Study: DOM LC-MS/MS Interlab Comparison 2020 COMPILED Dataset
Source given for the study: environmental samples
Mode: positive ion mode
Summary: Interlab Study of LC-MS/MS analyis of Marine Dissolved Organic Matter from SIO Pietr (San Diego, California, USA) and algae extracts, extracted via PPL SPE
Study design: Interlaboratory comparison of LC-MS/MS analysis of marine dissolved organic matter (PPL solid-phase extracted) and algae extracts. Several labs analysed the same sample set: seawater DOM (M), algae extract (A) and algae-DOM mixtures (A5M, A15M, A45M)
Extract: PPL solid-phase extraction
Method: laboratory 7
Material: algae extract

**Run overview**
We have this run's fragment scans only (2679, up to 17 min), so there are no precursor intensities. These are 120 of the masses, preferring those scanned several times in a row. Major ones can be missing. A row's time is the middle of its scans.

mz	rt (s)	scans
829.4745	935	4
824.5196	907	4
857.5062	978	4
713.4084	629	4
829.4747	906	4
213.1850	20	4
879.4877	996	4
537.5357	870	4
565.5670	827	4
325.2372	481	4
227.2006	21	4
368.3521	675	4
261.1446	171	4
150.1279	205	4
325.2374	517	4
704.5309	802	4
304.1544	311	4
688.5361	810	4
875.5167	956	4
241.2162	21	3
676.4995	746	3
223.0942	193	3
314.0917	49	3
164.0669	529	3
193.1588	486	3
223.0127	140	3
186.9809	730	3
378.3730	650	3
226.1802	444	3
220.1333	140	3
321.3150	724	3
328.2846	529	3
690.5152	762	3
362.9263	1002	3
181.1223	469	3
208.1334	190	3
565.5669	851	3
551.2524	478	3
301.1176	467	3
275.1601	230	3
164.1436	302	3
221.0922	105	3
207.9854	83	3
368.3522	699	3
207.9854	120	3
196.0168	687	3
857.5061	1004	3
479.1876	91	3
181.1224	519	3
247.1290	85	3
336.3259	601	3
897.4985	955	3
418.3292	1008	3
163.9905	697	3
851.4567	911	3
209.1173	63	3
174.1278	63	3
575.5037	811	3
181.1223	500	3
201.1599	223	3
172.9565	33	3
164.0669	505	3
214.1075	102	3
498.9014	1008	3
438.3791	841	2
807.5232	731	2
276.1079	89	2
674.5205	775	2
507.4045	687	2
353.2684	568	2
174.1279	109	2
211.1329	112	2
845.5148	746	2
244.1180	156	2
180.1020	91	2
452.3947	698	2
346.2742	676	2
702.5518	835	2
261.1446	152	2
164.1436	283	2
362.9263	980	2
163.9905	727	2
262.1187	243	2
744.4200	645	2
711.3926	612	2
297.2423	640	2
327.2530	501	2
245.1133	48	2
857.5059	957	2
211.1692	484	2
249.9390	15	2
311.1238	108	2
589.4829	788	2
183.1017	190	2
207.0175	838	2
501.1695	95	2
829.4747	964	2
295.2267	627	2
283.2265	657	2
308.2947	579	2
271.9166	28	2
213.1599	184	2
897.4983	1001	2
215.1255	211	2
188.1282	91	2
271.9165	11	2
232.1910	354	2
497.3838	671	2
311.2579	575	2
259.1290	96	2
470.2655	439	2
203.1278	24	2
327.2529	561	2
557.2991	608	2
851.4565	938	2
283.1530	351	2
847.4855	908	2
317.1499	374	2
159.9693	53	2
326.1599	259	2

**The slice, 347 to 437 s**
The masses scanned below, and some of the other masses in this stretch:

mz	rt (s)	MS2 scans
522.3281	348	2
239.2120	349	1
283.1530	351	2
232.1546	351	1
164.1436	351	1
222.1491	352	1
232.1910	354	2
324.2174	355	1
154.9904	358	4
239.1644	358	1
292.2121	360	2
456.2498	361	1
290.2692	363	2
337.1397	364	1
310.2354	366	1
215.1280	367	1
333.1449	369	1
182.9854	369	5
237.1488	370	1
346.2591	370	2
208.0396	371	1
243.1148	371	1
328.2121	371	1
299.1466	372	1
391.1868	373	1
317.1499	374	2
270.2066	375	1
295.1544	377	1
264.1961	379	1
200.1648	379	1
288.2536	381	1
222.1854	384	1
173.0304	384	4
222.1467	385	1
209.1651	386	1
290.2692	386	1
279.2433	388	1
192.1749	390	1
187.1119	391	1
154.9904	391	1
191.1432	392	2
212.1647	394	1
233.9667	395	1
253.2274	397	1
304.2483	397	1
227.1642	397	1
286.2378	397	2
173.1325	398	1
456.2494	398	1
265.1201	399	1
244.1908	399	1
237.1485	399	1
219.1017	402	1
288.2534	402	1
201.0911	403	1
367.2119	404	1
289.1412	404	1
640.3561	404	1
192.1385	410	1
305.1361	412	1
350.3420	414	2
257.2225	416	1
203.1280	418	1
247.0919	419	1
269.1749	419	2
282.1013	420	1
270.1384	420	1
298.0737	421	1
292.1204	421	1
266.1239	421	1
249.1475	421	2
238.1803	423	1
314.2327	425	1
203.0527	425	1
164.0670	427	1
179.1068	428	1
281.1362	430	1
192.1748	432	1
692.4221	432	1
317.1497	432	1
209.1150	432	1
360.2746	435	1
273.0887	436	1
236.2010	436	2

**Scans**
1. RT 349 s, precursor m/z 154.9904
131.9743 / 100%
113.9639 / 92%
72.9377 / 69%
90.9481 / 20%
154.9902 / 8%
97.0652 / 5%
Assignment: Reads as inorganic or metal-containing ion. Confidence 0.80.

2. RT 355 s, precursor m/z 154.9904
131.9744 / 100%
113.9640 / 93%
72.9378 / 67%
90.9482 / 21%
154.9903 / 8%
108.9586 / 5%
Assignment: Reads as inorganic or metal-containing ion. Confidence 0.80.

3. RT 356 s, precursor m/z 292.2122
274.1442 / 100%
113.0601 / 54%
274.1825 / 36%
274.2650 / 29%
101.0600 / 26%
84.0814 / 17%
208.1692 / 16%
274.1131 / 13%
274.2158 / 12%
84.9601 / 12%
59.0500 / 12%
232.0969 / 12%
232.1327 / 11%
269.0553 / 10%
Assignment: The ion is C14H30NO5+. This scan alone may not settle the call.

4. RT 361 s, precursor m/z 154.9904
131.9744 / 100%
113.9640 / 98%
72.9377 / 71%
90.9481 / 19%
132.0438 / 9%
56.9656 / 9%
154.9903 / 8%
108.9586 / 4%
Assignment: Reads as inorganic or metal-containing ion. Confidence 0.80.

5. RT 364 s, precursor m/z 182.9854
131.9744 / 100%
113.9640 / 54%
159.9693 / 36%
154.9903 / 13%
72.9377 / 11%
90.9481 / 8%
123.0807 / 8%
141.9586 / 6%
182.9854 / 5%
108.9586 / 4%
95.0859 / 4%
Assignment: Reads as iron adduct ion (FeC5H7N2O2+). This scan alone may not settle the call. Confidence 0.92.

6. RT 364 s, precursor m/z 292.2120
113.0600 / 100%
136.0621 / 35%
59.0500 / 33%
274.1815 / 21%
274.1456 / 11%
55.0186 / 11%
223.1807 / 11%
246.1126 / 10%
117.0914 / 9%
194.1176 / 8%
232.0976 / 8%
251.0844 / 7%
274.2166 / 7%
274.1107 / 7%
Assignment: C14H30NO5+; most likely C14H26O5 as [M+NH4]+. No structure assigned. This scan alone may not settle the call. Confidence 0.90.
Peaks:
m/z 55.0186 C3H3O+
m/z 59.0500 C3H7O+
m/z 113.0600 C6H9O2+
m/z 117.0914 C6H13O2+
m/z 194.1176 C11H16NO2+

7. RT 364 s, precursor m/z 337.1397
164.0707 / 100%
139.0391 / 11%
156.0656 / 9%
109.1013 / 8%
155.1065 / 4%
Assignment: Small ions: 156.0656 C7H10NO3+, 139.0391 C7H7O3+, 109.1013 C8H13+.

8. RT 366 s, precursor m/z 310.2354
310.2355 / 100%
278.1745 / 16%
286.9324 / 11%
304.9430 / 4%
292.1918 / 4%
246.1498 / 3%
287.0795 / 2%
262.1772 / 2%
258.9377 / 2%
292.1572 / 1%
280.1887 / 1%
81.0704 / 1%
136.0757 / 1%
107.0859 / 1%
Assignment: The ion is C16H33NNaO3+. This ion alone may not settle the call.

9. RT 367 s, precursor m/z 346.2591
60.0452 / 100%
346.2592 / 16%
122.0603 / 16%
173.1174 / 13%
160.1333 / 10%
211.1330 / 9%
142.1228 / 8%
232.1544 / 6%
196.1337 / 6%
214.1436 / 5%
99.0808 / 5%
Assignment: C18H36NO5+; most likely C18H35NO5 as [M+H]+. No structure assigned. This scan alone may not settle the call. Confidence 0.72.
Peaks:
m/z 60.0452 C2H6NO+
m/z 99.0808 C6H11O+
m/z 122.0603 C7H8NO+
m/z 142.1228 C8H16NO+
m/z 160.1333 C8H18NO2+
m/z 173.1174 C9H17O3+
m/z 214.1436 C11H20NO3+
m/z 232.1544 C11H22NO4+
m/z 346.2592 C18H36NO5+ (precursor)

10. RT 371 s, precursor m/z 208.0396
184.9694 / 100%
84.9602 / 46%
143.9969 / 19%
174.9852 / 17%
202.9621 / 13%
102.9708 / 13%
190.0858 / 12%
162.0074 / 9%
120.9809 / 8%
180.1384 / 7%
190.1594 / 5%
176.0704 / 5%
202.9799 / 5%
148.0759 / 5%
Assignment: Reads as inorganic or metal-containing ion. Confidence 0.80.

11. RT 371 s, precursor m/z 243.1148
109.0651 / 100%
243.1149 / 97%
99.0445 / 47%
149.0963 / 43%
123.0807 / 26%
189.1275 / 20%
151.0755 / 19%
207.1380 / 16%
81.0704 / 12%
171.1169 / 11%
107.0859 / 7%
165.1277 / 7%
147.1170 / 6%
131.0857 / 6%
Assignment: Tentative formulas, best first: C12H20O3P+, score 0.62; C13H20ClO2+, score 0.20. Top candidate: [M+H]+ of C12H19O3P. If C12H20O3P+: assigned ions: 147.1170 C11H15+, 131.0857 C10H11+, 107.0859 C8H11+, 81.0704 C6H9+.

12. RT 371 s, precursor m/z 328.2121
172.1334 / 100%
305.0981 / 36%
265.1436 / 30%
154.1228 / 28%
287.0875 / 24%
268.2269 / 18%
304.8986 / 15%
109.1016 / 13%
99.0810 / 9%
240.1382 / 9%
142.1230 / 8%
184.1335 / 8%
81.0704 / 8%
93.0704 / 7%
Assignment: Best ion formula, uncertain: C17H30NO5+. Confidence 0.83.
Peaks:
m/z 81.0704 C6H9+
m/z 93.0704 C7H9+
m/z 99.0810 C6H11O+
m/z 109.1016 C8H13+
m/z 142.1230 C8H16NO+
m/z 154.1228 C9H16NO+
m/z 172.1334 C9H18NO2+
m/z 184.1335 C10H18NO2+
m/z 240.1382 C16H18NO+
m/z 265.1436 C15H21O4+

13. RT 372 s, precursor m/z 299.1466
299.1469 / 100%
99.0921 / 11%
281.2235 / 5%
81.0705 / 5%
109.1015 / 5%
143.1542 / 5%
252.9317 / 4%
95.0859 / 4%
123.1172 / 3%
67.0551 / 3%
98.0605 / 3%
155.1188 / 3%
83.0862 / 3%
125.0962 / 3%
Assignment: Small ions: 143.1542 C8H19N2+, 125.0962 C8H13O+, 123.1172 C9H15+, 109.1015 C8H13+, 99.0921 C5H11N2+, 98.0605 C5H8NO+, 95.0859 C7H11+, 83.0862 C6H11+, 81.0705 C6H9+.

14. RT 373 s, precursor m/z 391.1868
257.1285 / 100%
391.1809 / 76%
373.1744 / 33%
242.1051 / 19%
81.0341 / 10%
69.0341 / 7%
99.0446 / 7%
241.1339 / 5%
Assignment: Small ions: 99.0446 C5H7O2+, 81.0341 C5H5O+, 69.0341 C4H5O+.

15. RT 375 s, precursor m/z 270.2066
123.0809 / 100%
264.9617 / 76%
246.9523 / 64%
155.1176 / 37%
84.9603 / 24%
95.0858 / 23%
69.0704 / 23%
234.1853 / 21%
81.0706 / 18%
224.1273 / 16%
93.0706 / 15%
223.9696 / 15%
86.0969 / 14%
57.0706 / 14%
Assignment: Best ion formula, uncertain: C15H28NO3+. Confidence 0.85.
Peaks:
m/z 57.0706 C4H9+
m/z 69.0704 C5H9+
m/z 81.0706 C6H9+
m/z 93.0706 C7H9+
m/z 95.0858 C7H11+
m/z 123.0809 C8H11O+
m/z 234.1853 C15H24NO+ (2 H2O lost)

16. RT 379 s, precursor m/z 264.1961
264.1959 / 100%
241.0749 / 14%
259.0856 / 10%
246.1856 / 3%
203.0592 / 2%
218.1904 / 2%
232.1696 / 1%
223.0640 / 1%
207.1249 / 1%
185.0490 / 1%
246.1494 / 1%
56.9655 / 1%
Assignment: Best ion formula, uncertain: C16H26NO2+.

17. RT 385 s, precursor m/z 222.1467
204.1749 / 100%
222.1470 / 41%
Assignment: The ion is C11H21NNaO2+. This ion alone may not settle the call. Some main peaks are unassigned, so the spectrum may be mixed.

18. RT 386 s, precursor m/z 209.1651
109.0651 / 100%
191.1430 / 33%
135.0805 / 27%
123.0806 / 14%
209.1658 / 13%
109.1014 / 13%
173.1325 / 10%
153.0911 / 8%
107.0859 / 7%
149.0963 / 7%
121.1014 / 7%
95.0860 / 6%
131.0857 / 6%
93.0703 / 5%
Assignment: Best ion formula, uncertain: C12H21N2O+. This ion alone may not settle the call. Confidence 0.68.
Peaks:
m/z 93.0703 C7H9+
m/z 95.0860 C7H11+
m/z 107.0859 C8H11+
m/z 109.0651 C7H9O+
m/z 109.1014 C8H13+
m/z 121.1014 C9H13+ (C3H8N2O lost)
m/z 123.0806 C8H11O+ (C4H10N2 lost)
m/z 131.0857 C10H11+
m/z 135.0805 C9H11O+ (C3H10N2 lost)
m/z 149.0963 C10H13O+ (C2H8N2 lost)
m/z 209.1658 C12H21N2O+ (precursor)

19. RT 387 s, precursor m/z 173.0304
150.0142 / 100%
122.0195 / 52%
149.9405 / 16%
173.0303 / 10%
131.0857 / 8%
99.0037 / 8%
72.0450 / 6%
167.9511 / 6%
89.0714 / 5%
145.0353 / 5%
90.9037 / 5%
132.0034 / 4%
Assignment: Unassigned.

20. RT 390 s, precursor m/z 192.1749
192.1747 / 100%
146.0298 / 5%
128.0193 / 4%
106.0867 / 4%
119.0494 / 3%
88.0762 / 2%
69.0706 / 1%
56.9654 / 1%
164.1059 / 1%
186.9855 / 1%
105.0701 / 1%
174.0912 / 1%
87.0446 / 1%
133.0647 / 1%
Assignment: Small ions: 105.0701 C8H9+, 69.0706 C5H9+.

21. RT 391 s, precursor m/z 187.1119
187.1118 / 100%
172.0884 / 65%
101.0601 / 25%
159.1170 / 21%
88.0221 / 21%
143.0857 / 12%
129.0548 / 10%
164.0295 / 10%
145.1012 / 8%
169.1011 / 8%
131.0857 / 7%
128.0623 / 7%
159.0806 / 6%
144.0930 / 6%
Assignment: Best ion formula, uncertain: C13H15O+. Confidence 0.78.
Peaks:
m/z 128.0623 C10H8+•
m/z 131.0857 C10H11+ (C3H4O lost)
m/z 143.0857 C11H11+ (C2H4O lost)
m/z 145.1012 C11H13+ (C2H2O lost)
m/z 159.0806 C11H11O+ (C2H4 lost)
m/z 159.1170 C12H15+ (CO lost)
m/z 169.1011 C13H13+ (H2O lost)
m/z 172.0884 C12H12O+•
m/z 187.1118 C13H15O+ (precursor)

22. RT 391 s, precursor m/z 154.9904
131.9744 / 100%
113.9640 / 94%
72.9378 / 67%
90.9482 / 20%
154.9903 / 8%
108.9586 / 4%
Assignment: Reads as inorganic or metal-containing ion. Confidence 0.80.

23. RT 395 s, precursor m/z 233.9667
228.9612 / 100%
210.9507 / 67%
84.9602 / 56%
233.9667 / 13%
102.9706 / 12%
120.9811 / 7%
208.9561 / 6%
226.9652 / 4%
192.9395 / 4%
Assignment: Reads as inorganic or metal-containing ion. Confidence 0.80.

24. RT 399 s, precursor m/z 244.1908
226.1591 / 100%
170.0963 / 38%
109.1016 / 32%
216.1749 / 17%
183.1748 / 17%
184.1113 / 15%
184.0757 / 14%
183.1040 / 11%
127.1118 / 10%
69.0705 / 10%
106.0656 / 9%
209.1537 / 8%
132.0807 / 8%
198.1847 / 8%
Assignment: Best ion formula, uncertain: C13H26NO3+.

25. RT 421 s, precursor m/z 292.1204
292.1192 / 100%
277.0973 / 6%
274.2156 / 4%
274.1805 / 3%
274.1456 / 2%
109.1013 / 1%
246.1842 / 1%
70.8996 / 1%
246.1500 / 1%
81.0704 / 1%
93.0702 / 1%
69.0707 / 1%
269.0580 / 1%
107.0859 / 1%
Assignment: Small ions: 109.1013 C8H13+, 107.0859 C8H11+, 93.0702 C7H9+, 81.0704 C6H9+.

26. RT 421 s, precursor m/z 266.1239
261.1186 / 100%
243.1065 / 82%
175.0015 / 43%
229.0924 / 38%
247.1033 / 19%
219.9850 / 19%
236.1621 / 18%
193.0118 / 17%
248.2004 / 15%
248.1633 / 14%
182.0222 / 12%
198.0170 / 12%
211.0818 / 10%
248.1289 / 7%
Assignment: Unknown.

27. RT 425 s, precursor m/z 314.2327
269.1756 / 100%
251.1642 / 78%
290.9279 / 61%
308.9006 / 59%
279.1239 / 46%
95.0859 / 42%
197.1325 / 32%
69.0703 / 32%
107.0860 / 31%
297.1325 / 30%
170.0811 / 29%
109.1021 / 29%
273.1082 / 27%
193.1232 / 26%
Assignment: Best ion formula, uncertain: C17H32NO4+. Confidence 0.82.
Peaks:
m/z 69.0703 C5H9+
m/z 95.0859 C7H11+
m/z 107.0860 C8H11+
m/z 109.1021 C8H13+
m/z 170.0811 C8H12NO3+
m/z 197.1325 C15H17+
m/z 251.1642 C15H23O3+
m/z 269.1756 C15H25O4+ (C2H7N lost)

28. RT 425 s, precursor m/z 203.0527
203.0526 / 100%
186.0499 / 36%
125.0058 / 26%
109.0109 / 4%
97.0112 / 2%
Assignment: Tentatively Diphenylsulfoxide, [O-][S+](c1ccccc1)c1ccccc1 (C12H10OS, [M+H]+). Confidence 0.55. Class: Benzene and substituted derivatives.
Peaks:
m/z 97.0112 C5H5S+
m/z 109.0109 C6H5S+ (C6H6O lost)
m/z 125.0058 C6H5OS+ (C6H6 lost)
m/z 186.0499 C12H10S+•
m/z 203.0526 C12H11OS+ (precursor)
Ranked candidates for C12H10OS [M+H]+:
Diphenylsulfoxide, [O-][S+](c1ccccc1)c1ccccc1 (0.55)
none of these (0.45)

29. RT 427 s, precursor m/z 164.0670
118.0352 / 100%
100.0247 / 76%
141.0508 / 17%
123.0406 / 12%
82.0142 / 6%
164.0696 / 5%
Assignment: Reads as magnesium adduct ion (MgC6H10N3O+). Confidence 0.65.

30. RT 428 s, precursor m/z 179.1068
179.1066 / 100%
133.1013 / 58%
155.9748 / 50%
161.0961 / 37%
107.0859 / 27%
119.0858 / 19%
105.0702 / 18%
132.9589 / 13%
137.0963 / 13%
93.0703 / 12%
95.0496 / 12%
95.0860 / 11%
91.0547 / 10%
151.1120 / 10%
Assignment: C11H15O2+; most likely C11H14O2 as [M+H]+. No structure assigned. Confidence 0.75.
Peaks:
m/z 91.0547 C7H7+ (C4H8O2 lost)
m/z 93.0703 C7H9+ (C4H6O2 lost)
m/z 95.0496 C6H7O+ (C5H8O lost)
m/z 95.0860 C7H11+ (C4H4O2 lost)
m/z 105.0702 C8H9+ (C3H6O2 lost)
m/z 107.0859 C8H11+ (C3H4O2 lost)
m/z 119.0858 C9H11+ (C2H4O2 lost)
m/z 133.1013 C10H13+ (CH2O2 lost)
m/z 137.0963 C9H13O+ (C2H2O lost)
m/z 151.1120 C10H15O+ (CO lost)
m/z 161.0961 C11H13O+ (H2O lost)
m/z 179.1066 C11H15O2+ (precursor)
Ranked candidates:
Loliolide, CC1(C)CC(O)CC2(C)OC(=O)C=C12 as [M+H-H2O]+ (0.19)
4a,7-dimethyl-6,8a-dihydro-5H-chromen-2-one, CC1=CC2OC(=O)C=CC2(C)CC1 as [M+H]+ (0.04)
none of these (0.77)

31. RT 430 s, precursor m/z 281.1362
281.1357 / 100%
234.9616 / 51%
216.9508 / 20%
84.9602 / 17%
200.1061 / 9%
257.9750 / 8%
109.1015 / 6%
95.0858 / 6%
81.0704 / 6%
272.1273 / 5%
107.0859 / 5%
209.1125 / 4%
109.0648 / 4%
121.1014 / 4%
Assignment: The ion is C13H22NaO5+. This ion alone may not settle the call.

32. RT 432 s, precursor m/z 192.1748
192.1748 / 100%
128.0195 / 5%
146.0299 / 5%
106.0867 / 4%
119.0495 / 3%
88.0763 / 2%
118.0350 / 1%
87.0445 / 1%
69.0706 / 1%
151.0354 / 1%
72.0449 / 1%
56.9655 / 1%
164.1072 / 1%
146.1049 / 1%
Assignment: Best ion formula, uncertain: C13H22N+. This ion alone may not settle the call.

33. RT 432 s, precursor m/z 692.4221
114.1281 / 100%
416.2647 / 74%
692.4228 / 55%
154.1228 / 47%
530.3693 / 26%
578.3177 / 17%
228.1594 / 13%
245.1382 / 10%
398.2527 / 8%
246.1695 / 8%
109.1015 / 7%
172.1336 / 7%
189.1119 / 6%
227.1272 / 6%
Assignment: Losses from the precursor: C6H10O5 to 530.3693. Small ions: 172.1336 C9H18NO2+, 154.1228 C9H16NO+, 114.1281 C7H16N+, 109.1015 C8H13+.

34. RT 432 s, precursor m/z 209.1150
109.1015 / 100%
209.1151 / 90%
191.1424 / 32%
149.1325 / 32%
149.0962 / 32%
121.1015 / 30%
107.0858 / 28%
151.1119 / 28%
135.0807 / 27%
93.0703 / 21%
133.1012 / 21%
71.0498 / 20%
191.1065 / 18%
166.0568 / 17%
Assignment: C10H18NaO3+; most likely C10H18O3 as [M+Na]+. No structure assigned. Confidence 0.72.
Peaks:
m/z 71.0498 C4H7O+
m/z 93.0703 C7H9+
m/z 107.0858 C8H11+
m/z 109.1015 C8H13+
m/z 121.1015 C9H13+
m/z 133.1012 C10H13+
m/z 135.0807 C9H11O+
m/z 149.0962 C10H13O+
m/z 151.1119 C10H15O+
m/z 209.1151 C10H18NaO3+ (precursor)

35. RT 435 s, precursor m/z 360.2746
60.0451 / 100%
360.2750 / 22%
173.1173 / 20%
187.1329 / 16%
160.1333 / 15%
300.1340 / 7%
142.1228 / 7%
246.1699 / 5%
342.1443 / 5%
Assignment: C19H38NO5+; most likely C19H37NO5 as [M+H]+. No structure assigned. Confidence 0.86.
Peaks:
m/z 60.0451 C2H6NO+
m/z 142.1228 C8H16NO+
m/z 160.1333 C8H18NO2+
m/z 173.1173 C9H17O3+
m/z 187.1329 C10H19O3+
m/z 246.1699 C12H24NO4+
m/z 360.2750 C19H38NO5+ (precursor)

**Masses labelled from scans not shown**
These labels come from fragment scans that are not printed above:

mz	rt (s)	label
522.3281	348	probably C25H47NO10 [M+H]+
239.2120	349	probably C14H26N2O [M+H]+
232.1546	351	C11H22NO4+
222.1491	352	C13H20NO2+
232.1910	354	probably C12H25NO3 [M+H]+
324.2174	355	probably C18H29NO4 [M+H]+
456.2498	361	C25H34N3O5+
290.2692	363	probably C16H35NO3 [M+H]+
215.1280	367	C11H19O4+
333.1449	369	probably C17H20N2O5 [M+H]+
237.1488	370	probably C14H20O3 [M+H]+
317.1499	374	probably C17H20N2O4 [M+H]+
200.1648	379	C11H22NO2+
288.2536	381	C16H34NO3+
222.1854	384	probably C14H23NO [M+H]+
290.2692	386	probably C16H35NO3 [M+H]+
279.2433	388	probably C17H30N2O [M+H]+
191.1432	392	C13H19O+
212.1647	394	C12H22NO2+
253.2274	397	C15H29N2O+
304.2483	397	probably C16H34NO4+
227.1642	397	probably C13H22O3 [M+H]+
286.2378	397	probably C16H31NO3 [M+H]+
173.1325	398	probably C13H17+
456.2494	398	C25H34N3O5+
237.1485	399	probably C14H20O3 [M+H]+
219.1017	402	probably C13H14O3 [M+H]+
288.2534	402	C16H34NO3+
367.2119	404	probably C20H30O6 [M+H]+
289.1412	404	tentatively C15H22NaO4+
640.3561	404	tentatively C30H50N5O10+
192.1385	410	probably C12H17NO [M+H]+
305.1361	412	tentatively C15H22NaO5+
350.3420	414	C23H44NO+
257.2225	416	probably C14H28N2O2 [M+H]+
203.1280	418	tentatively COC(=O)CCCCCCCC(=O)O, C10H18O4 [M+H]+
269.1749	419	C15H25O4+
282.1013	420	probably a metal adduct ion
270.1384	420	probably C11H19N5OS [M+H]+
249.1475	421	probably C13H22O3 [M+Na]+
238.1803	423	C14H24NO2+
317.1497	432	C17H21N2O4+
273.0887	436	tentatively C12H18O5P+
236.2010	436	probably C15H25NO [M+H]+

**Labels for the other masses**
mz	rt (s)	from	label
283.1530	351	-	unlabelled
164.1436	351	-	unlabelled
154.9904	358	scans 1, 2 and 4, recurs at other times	probably an inorganic or metal-containing ion (perhaps background, or a peak's tail)
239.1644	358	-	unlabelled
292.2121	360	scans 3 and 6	probably C14H26O5 [M+NH4]+
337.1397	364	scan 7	unlabelled
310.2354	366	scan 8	probably C16H33NNaO3+
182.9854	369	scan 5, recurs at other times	probably an iron adduct ion (perhaps background, or a peak's tail)
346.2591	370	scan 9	probably C18H35NO5 [M+H]+
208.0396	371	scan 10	probably an inorganic or metal-containing ion
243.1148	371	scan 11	unlabelled
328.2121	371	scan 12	tentatively C17H30NO5+
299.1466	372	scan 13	unlabelled
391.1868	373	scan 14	unlabelled
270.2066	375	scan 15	tentatively C15H28NO3+
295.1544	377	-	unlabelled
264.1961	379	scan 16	tentatively C16H26NO2+
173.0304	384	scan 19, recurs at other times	unlabelled (perhaps background, or a peak's tail)
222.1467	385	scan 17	probably C11H21NNaO2+ (the spectrum may be mixed)
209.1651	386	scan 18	tentatively C12H21N2O+
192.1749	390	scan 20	unlabelled
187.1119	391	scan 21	tentatively C13H15O+
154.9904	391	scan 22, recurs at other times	probably an inorganic or metal-containing ion (perhaps background, or a peak's tail)
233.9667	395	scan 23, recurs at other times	probably an inorganic or metal-containing ion (perhaps background, or a peak's tail)
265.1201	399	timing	probably [M+K]+ of the molecule that gives 227.1642 (C13H22O3)
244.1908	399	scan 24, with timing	probably [M+NH4]+ of the molecule that gives 227.1642 (C13H22O3)
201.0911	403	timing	probably [M+H-H2O]+ of the molecule that gives 219.1017 (C13H14O3)
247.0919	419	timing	probably [M+2Na-H]+ of the molecule that gives 203.1280 (tentatively COC(=O)CCCCCCCC(=O)O)
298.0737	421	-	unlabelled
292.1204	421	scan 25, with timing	probably [M+Na]+ of the molecule that gives 270.1384 (C11H19N5OS)
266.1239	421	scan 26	unlabelled
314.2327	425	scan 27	tentatively C17H32NO4+
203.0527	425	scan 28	tentatively Diphenylsulfoxide, C12H10OS [M+H]+, usually a lab contaminant
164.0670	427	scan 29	probably a magnesium adduct ion
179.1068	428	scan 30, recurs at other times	probably C11H14O2 [M+H]+ (perhaps background, or a peak's tail)
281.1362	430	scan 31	probably C13H22NaO5+
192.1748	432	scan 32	tentatively C13H22N+
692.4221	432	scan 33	unlabelled
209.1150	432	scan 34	probably C10H18O3 [M+Na]+
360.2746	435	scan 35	probably C19H37NO5 [M+H]+

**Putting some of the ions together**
- At 397 s, 3 masses probably come from one molecule, C13H22O3: 227.1642 [M+H]+, 244.1908 [M+NH4]+ and 265.1201 [M+K]+.
- At 402 s, 2 masses probably come from one molecule, C13H14O3: 219.1017 [M+H]+ and 201.0911 [M+H-H2O]+.
- At 418 s, 2 masses probably come from one molecule, tentatively COC(=O)CCCCCCCC(=O)O (C10H18O4): 203.1280 [M+H]+ and 247.0919 [M+2Na-H]+.
- At 420 s, 2 masses probably come from one molecule, C11H19N5OS: 270.1384 [M+H]+ and 292.1204 [M+Na]+.